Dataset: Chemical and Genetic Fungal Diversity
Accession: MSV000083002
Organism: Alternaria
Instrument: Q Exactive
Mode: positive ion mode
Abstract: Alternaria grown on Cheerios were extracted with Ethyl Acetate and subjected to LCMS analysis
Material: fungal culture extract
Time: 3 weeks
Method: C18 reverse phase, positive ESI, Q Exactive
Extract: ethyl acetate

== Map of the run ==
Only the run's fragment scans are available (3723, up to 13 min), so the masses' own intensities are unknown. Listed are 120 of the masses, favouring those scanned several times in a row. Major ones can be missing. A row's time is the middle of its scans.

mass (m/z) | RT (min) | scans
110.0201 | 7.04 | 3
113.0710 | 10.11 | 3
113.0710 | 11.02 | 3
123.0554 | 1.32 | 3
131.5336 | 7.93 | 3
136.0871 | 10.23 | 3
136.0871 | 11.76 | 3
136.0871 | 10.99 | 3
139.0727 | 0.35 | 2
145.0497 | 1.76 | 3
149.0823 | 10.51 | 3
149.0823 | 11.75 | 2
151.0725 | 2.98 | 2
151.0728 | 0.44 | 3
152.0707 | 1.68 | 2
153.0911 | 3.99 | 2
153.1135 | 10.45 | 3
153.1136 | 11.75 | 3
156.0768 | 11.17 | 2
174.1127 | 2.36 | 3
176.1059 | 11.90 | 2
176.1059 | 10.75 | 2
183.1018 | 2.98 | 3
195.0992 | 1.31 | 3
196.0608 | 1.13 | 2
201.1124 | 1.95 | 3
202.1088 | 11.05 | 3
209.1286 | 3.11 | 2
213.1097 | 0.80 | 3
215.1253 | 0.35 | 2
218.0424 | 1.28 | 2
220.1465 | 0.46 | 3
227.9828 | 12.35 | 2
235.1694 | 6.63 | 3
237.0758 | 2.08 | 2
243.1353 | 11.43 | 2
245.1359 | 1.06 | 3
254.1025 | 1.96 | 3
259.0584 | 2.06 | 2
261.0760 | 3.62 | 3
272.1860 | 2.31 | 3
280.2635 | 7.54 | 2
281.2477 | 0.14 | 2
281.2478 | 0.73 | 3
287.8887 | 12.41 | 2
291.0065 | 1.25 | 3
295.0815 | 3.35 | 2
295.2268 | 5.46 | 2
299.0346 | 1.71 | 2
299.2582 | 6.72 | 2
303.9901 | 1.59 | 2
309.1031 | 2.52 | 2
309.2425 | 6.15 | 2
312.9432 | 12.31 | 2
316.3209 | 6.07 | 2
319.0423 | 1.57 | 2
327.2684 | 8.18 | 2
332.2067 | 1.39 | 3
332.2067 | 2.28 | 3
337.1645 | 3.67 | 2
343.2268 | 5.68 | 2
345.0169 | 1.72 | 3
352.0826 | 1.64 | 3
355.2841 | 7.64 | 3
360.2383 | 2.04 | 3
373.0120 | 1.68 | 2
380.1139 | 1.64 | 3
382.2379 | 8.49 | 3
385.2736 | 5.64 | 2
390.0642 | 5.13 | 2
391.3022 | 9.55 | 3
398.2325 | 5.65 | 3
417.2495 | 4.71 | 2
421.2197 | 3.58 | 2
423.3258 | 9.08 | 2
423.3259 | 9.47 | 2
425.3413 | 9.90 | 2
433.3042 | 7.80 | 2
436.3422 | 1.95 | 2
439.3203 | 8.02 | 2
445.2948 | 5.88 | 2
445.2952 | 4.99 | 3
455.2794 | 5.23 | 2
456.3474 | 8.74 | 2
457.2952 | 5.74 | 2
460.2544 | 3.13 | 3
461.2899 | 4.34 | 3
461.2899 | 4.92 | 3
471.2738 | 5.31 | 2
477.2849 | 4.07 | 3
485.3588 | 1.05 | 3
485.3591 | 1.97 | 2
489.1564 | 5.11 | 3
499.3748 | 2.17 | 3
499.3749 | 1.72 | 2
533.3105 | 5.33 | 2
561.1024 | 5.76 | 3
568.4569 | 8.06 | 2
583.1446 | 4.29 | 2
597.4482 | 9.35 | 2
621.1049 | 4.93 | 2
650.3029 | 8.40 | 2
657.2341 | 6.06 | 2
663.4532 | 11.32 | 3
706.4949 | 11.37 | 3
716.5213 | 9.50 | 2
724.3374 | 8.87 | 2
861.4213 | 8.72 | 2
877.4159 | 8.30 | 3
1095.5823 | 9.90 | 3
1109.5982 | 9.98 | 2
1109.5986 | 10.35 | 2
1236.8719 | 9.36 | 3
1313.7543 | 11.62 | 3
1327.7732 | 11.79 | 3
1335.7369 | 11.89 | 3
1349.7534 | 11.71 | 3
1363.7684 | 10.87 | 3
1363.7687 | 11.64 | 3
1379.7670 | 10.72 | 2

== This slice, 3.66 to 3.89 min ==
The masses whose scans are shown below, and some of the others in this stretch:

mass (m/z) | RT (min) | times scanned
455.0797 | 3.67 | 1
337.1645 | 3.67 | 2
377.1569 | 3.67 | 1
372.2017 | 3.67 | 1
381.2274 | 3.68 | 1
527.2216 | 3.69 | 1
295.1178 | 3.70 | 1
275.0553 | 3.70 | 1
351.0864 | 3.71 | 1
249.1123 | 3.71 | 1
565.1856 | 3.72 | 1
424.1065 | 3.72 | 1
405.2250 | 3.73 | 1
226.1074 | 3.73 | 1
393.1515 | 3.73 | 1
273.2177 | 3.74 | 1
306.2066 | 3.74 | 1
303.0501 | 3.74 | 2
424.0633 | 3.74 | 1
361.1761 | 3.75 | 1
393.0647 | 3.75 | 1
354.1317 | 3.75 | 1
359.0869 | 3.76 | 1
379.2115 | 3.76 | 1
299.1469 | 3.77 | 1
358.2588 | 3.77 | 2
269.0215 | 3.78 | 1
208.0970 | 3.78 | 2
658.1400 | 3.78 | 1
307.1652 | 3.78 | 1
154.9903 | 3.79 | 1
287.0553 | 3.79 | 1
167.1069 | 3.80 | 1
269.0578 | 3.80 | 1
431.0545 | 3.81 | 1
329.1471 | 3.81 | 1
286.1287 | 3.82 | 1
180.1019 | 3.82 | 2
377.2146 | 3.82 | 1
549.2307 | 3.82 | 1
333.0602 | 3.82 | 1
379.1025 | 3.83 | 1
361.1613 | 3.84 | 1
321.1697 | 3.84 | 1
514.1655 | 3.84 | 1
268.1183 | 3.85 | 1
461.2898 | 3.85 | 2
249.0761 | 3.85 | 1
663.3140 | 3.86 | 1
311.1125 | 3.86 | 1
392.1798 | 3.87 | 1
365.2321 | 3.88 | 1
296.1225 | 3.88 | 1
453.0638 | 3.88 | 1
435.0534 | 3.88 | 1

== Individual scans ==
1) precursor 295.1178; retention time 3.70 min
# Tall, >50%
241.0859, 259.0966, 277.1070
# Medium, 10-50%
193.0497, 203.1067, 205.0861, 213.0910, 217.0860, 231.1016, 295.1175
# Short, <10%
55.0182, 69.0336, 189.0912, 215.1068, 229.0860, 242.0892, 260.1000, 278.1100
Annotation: Likely formula C15H18O6 ([M+H]+, ion C15H19O6+). (p = 1.00).
Ranked candidates for C15H18O6 [M+H]+:
- COc1cc(O)c2c(c1)C1CC(O)C(O)CC1(C)OC2=O, p=0.29
- Scytalol A, COc1cc(O)c2c(c1)C(O)C1CC(C)(O)OCC1C2=O, p=0.03
- other, p=0.68
Fragment ions:
- 295.1175 = precursor
- 277.1070 = C15H17O5+ (loss of H2O)
- 259.0966 = C15H15O4+ (loss of 2 H2O)
- 241.0859 = C15H13O3+ (loss of 3 H2O)
- 231.1016 = C14H15O3+ (loss of CH2O2 + H2O)
- 229.0860 = C14H13O3+
- 217.0860 = C13H13O3+ (loss of C2H6O3)
- 215.1068 = C14H15O2+ (loss of CH4O4)
- 213.0910 = C14H13O2+
- 205.0861 = C12H13O3+ (loss of C3H6O3)
- 203.1067 = C13H15O2+ (loss of C2H4O4)
- 193.0497 = C10H9O4+ (loss of C5H10O2)
- 189.0912 = C12H13O2+ (loss of C3H6O4)
- 69.0336 = C4H5O+
- 55.0182 = C3H3O+

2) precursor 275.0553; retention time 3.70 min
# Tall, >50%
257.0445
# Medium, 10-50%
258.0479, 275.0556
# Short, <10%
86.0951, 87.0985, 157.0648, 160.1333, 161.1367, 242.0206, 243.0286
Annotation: Best ion formula, uncertain: C14H11O6+. (p = 0.67).
Fragment ions:
- 275.0556 = precursor
- 257.0445 = C14H9O5+ (loss of H2O)

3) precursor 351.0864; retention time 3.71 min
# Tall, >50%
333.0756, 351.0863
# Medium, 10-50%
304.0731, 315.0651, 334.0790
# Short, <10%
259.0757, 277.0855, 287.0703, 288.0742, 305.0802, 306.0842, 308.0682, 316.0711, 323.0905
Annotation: The ion is C20H15O6+. (p = 1.00).
Fragment ions:
- 351.0863 = precursor
- 333.0756 = C20H13O5+ (loss of H2O)
- 315.0651 = C20H11O4+ (loss of 2 H2O)
- 305.0802 = C19H13O4+ (loss of CH2O2)
- 304.0731 = C19H12O4+•
- 287.0703 = C19H11O3+ (loss of CH2O2 + H2O)

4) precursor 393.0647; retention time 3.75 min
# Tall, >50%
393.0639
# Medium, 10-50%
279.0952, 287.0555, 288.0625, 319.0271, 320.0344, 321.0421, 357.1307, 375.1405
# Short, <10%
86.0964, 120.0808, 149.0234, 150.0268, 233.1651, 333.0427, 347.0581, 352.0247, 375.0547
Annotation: Likely metal adduct ion. (p = 0.52)

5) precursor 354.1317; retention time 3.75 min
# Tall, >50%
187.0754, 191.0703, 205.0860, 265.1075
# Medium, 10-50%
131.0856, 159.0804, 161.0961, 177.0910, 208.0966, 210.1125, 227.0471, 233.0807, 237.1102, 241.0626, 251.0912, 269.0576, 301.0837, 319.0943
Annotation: Reads as calcium adduct ion (CaC11H26N2O8+). (p = 0.66)

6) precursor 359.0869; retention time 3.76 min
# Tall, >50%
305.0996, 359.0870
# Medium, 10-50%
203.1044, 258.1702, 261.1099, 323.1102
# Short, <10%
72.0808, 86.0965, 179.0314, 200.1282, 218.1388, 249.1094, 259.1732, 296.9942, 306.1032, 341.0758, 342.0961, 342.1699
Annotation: Precursor loses HCl to 323.1102, H3PO4 to 261.1099. Fragments with one fitting formula: 86.0965 C5H12N+, 72.0808 C4H10N+.

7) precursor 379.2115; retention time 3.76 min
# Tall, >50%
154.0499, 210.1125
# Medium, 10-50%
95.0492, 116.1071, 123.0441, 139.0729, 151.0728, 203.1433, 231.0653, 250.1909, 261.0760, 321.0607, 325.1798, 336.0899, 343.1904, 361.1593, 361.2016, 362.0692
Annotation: The ion is C21H31O6+. A better scan would help confirm this. Some main peaks are unassigned, so the spectrum may be mixed.

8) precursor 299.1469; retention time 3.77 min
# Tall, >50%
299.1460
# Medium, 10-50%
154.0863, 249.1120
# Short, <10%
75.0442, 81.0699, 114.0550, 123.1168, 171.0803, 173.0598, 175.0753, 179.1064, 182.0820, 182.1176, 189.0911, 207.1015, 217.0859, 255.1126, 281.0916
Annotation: Fragments with one fitting formula: 154.0863 C8H12NO2+, 123.1168 C9H15+, 114.0550 C5H8NO2+, 81.0699 C6H9+, 75.0442 C3H7O2+.

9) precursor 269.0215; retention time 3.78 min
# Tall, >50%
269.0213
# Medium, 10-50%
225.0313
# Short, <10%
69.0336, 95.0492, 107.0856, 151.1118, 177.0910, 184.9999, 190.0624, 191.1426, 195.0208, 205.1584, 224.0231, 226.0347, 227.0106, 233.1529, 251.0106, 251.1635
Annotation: Likely metal adduct ion. (p = 0.59)

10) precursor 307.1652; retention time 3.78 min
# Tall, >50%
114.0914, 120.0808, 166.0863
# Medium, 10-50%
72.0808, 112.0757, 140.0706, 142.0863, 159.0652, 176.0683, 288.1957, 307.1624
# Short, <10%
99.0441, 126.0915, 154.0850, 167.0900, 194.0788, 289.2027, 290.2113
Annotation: [M+H]+ of C16H22N2O4; a weak lead is Acetyl-valyl-phenylalanine, CC(=O)NC(C(=O)NC(Cc1ccccc1)C(=O)O)C(C)C or something close to it. (p = 0.53). Class: Carboxylic acids and derivatives.
Fragment ions:
- 307.1624 = precursor
- 166.0863 = C9H12NO2+ (loss of C7H11NO2)
- 159.0652 = C7H11O4+ (loss of C9H12N2)
- 142.0863 = C7H12NO2+ (loss of C9H11NO2)
- 140.0706 = C7H10NO2+ (loss of C9H13NO2)
- 126.0915 = C7H12NO+ (loss of C9H11NO3)
- 120.0808 = C8H10N+ (loss of C8H13NO4)
- 114.0914 = C6H12NO+ (loss of C10H11NO3)
- 112.0757 = C6H10NO+ (loss of C10H13NO3)
- 99.0441 = C5H7O2+
- 72.0808 = C4H10N+

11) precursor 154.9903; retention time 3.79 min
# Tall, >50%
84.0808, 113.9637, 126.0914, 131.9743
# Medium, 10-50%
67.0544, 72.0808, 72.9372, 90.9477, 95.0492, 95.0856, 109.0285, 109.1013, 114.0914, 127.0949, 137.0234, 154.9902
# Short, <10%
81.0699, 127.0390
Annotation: Reads as iron adduct ion (FeC4H7N2O+). A better scan would help confirm this. (p = 0.91)

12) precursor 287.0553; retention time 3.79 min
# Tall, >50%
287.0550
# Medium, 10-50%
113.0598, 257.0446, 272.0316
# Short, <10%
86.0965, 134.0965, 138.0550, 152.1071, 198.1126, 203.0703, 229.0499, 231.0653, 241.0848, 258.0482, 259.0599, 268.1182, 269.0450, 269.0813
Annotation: Precursor loses H2O to 269.0450, CO to 259.0599, CH2O to 257.0446. Fragments with one fitting formula: 138.0550 C7H8NO2+, 86.0965 C5H12N+.

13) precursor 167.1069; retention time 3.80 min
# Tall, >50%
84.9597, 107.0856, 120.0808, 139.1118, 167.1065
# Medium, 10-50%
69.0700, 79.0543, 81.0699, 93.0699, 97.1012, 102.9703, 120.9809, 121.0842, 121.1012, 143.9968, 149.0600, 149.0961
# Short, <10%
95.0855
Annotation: Precursor loses H2O to 149.0961, CO to 139.1118, CH2O2 to 121.1012, C2H4O2 to 107.0856. Fragments with one fitting formula: 149.0961 C10H13O+, 139.1118 C9H15O+, 121.1012 C9H13+, 120.0808 C8H10N+, 107.0856 C8H11+, 97.1012 C7H13+, 95.0855 C7H11+, 93.0699 C7H9+, 81.0699 C6H9+, 79.0543 C6H7+, 69.0700 C5H9+. Often a marker: 120.0808 (phenylalanine immonium); isomers are possible.

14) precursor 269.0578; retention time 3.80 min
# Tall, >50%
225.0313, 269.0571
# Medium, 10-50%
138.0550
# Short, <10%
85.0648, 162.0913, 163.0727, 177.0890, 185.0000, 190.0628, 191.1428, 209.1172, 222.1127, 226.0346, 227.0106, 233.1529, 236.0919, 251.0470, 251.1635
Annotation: Best ion formula, uncertain: C13H14ClO4+. (p = 0.67).
Ranked candidates for C13H13ClO4 [M+H]+:
- Cc1cc(O)c2c(=O)cc(CC(C)O)oc2c1Cl, p=0.18
- Cc1cc(O)c(Cl)c2oc(CC(C)O)cc(=O)c12 (in silico), p=0.04
- Cc1c(Cl)c(O)cc2oc(CC(C)O)cc(=O)c12 (in silico), p=0.03
- other, p=0.75
Fragment ions:
- 269.0571 = precursor
- 251.0470 = C13H12ClO3+ (loss of H2O)
- 225.0313 = C11H10ClO3+ (loss of C2H4O)

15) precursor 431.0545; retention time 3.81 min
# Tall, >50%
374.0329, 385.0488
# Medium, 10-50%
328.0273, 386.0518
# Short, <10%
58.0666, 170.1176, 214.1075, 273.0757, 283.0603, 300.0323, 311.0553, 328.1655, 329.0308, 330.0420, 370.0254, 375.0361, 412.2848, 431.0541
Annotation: Likely formula C19H14N2O8S ([M+H]+, ion C19H15N2O8S+). (p = 0.77).
Fragment ions:
- 431.0541 = precursor
- 385.0488 = C18H13N2O6S+ (loss of CH2O2)
- 374.0329 = C17H12NO7S+ (loss of C2H3NO)
- 328.0273 = C16H10NO5S+ (loss of C3H5NO3)
- 300.0323 = C15H10NO4S+ (loss of C4H5NO4)

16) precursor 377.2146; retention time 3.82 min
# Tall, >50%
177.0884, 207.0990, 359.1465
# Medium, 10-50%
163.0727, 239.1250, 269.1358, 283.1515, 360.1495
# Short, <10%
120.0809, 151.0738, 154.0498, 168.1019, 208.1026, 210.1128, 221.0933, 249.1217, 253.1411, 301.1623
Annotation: [M+H]+ of C14H28N6O6, probably COCN(CO)c1nc(N(COC)COC)nc(N(COC)COC)n1. (p = 0.90). Class: Organonitrogen compounds.
Ranked candidates for C14H28N6O6 [M+H]+:
- COCN(CO)c1nc(N(COC)COC)nc(N(COC)COC)n1, p=0.90
- other, p=0.10
Fragment ions:
- 301.1623 = C11H21N6O4+ (loss of C3H8O2)
- 283.1515 = C11H19N6O3+
- 210.1128 = C11H16NO3+ (loss of C3H13N5O3)
- 207.0990 = C8H11N6O+
- 177.0884 = C7H9N6+
- 168.1019 = C9H14NO2+
- 163.0727 = C6H7N6+
- 154.0498 = C7H8NO3+
- 120.0809 = C8H10N+

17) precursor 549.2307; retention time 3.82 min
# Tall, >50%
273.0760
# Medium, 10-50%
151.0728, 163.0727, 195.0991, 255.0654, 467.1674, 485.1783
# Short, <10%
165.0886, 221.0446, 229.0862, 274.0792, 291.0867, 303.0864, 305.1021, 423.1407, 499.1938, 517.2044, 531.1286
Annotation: Formula candidates: C26H38NaO11+ 0.35.

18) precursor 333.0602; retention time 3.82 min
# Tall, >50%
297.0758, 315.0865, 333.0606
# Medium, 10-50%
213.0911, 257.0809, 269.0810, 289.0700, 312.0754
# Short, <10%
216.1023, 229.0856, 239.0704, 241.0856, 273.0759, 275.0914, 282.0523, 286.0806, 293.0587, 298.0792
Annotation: Precursor loses CO2 to 289.0700.

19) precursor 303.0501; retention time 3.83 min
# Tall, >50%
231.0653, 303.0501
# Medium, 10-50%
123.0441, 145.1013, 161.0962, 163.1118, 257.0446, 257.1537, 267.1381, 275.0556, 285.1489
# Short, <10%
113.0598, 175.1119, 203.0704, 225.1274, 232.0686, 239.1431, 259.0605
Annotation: The ion is C15H11O7+. A better scan would help confirm this. (p = 0.98).
Fragment ions:
- 303.0501 = precursor
- 275.0556 = C14H11O6+ (loss of CO)
- 259.0605 = C14H11O5+ (loss of CO2)
- 257.0446 = C14H9O5+ (loss of CH2O2)
- 231.0653 = C13H11O4+ (loss of C2O3)
- 203.0704 = C12H11O3+ (loss of C3O4)
- 123.0441 = C7H7O2+ (loss of C8H4O5)

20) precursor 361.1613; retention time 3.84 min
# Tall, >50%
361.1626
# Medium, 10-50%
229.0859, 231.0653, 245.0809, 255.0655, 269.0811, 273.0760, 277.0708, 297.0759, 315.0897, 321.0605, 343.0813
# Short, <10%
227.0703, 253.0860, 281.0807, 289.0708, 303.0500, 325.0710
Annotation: Likely metal adduct ion. (p = 0.51)

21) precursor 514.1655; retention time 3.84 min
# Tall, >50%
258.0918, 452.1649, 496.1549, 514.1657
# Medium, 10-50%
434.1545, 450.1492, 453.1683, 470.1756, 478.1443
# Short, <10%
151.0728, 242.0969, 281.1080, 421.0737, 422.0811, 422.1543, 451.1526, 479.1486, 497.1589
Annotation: Precursor loses H2O to 496.1549, 2 H2O to 478.1443, CO2 to 470.1756, CH2O2 + H2O to 450.1492. Formula candidates: C28H29NNaO5S+ 0.09.

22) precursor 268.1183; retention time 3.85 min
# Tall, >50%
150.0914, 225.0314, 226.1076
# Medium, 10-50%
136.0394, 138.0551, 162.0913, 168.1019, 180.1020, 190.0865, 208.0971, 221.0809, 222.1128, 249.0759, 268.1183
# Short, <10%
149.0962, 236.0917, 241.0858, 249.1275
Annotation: Best ion formula, uncertain: C13H18NO5+. (p = 0.78).
Fragment ions:
- 268.1183 = precursor
- 236.0917 = C12H14NO4+ (loss of CH4O)
- 226.1076 = C11H16NO4+ (loss of C2H2O)
- 222.1128 = C12H16NO3+ (loss of CH2O2)
- 221.0809 = C12H13O4+ (loss of CH5NO)
- 208.0971 = C11H14NO3+ (loss of C2H4O2)
- 190.0865 = C11H12NO2+ (loss of C2H6O3)
- 180.1020 = C10H14NO2+ (loss of C3H4O3)
- 168.1019 = C9H14NO2+ (loss of C4H4O3)
- 162.0913 = C10H12NO+ (loss of C3H6O4)
- 150.0914 = C9H12NO+ (loss of C4H6O4)
- 149.0962 = C10H13O+ (loss of C3H5NO4)
- 138.0551 = C7H8NO2+ (loss of C6H10O3)
- 136.0394 = C7H6NO2+ (loss of C6H12O3)

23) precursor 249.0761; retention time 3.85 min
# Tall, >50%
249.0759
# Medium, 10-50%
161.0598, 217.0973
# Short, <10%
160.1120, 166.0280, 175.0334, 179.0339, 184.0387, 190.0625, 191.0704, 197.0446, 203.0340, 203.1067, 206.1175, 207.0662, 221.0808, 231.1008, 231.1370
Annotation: Best ion formula, uncertain: C13H13O5+. A better scan would help confirm this. (p = 0.88).
Fragment ions:
- 249.0759 = precursor
- 221.0808 = C12H13O4+ (loss of CO)
- 207.0662 = C11H11O4+ (loss of C2H2O)
- 203.0340 = C11H7O4+ (loss of C2H6O)
- 197.0446 = C9H9O5+ (loss of C4H4)
- 191.0704 = C11H11O3+ (loss of C2H2O2)
- 179.0339 = C9H7O4+ (loss of C4H6O)
- 161.0598 = C10H9O2+ (loss of C3H4O3)

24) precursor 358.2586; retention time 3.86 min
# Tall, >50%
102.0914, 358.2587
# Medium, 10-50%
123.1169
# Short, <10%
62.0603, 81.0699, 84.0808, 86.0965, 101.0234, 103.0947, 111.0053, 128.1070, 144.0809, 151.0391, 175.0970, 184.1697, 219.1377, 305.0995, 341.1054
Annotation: Best ion formula, uncertain: C19H36NO5+. (p = 0.61).
Ranked candidates for C19H35NO5 [M+H]+:
- CCCCOC(=O)CCC(=O)OC1CC(C)(C)N(CCO)C(C)(C)C1 (in silico), p=0.12
- other, p=0.88
Fragment ions:
- 358.2587 = precursor
- 128.1070 = C7H14NO+
- 123.1169 = C9H15+
- 102.0914 = C5H12NO+
- 101.0234 = C4H5O3+
- 81.0699 = C6H9+
- 62.0603 = C2H8NO+

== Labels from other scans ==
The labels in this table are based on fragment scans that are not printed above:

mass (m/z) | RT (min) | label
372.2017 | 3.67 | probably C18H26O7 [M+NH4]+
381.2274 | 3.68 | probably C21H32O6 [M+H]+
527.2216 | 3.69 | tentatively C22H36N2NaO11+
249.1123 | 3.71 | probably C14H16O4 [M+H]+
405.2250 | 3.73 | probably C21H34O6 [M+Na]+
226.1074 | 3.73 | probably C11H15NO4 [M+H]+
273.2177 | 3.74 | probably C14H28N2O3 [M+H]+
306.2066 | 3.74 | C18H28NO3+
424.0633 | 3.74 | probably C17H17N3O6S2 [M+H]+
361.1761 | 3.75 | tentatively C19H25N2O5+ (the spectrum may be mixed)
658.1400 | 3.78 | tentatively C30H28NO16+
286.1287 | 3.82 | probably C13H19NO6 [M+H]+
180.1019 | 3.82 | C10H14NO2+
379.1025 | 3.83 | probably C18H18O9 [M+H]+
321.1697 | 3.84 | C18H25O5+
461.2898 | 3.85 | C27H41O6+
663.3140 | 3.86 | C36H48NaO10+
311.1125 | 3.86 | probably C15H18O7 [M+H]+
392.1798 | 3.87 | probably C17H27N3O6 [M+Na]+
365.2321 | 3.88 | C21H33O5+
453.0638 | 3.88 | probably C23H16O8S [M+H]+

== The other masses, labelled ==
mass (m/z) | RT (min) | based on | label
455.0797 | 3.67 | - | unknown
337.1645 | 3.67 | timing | probably [M+H-H2O]+ of the molecule that gives 372.2017 (C18H26O7)
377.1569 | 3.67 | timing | probably [M+Na]+ of the molecule that gives 372.2017 (C18H26O7)
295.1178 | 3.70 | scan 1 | probably C15H18O6 [M+H]+
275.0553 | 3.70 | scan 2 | tentatively C14H11O6+
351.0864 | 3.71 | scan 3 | C20H15O6+
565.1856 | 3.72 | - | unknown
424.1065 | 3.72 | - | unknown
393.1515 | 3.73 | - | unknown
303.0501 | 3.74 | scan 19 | probably C15H11O7+
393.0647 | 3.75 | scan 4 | probably a metal adduct ion
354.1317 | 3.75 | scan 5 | probably a calcium adduct ion
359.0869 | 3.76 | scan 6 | unknown
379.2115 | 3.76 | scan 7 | probably C21H31O6+ (the spectrum may be mixed)
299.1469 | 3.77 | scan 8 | unknown
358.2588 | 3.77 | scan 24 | tentatively C19H36NO5+
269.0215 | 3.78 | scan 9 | probably a metal adduct ion
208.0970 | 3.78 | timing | probably [M+H-H2O]+ of the molecule that gives 226.1074 (C11H15NO4)
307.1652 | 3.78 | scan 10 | tentatively Acetyl-valyl-phenylalanine or an isomer, C16H22N2O4 [M+H]+
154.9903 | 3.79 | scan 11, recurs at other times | probably an iron adduct ion (perhaps background, or a peak's tail)
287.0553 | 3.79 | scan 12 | unknown
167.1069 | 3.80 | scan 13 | unknown
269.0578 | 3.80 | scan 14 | tentatively C13H14ClO4+
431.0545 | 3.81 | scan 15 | probably C19H14N2O8S [M+H]+
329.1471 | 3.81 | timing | probably [M+Na]+ of the molecule that gives 307.1652 (tentatively Acetyl-valyl-phenylalanine or an isomer)
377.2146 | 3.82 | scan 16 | likely COCN(CO)c1nc(N(COC)COC)nc(N(COC)COC)n1, C14H28N6O6 [M+H]+, usually a lab contaminant
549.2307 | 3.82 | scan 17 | unknown
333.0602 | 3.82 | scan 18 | unknown
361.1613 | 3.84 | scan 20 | probably a metal adduct ion
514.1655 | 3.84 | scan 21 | unknown
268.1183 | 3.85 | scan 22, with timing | probably [M+H-H2O]+ of the molecule that gives 286.1287 (C13H19NO6)
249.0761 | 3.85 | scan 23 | tentatively C13H13O5+
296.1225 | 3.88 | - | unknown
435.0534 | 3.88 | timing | probably [M+H-H2O]+ of the molecule that gives 453.0638 (C23H16O8S)

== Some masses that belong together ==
- At 3.67 min, 3 masses probably come from one molecule, C18H26O7: 372.2017 [M+NH4]+, 377.1569 [M+Na]+ and 337.1645 [M+H-H2O]+.
- At 3.73 min, 2 masses probably come from one molecule, C11H15NO4: 226.1074 [M+H]+ and 208.0970 [M+H-H2O]+.
- At 3.78 min, 2 masses probably come from one molecule, tentatively Acetyl-valyl-phenylalanine or an isomer (C16H22N2O4): 307.1652 [M+H]+ and 329.1471 [M+Na]+.
- At 3.82 min, 2 masses probably come from one molecule, C13H19NO6: 286.1287 [M+H]+ and 268.1183 [M+H-H2O]+.
- At 3.88 min, 2 masses probably come from one molecule, C23H16O8S: 453.0638 [M+H]+ and 435.0534 [M+H-H2O]+.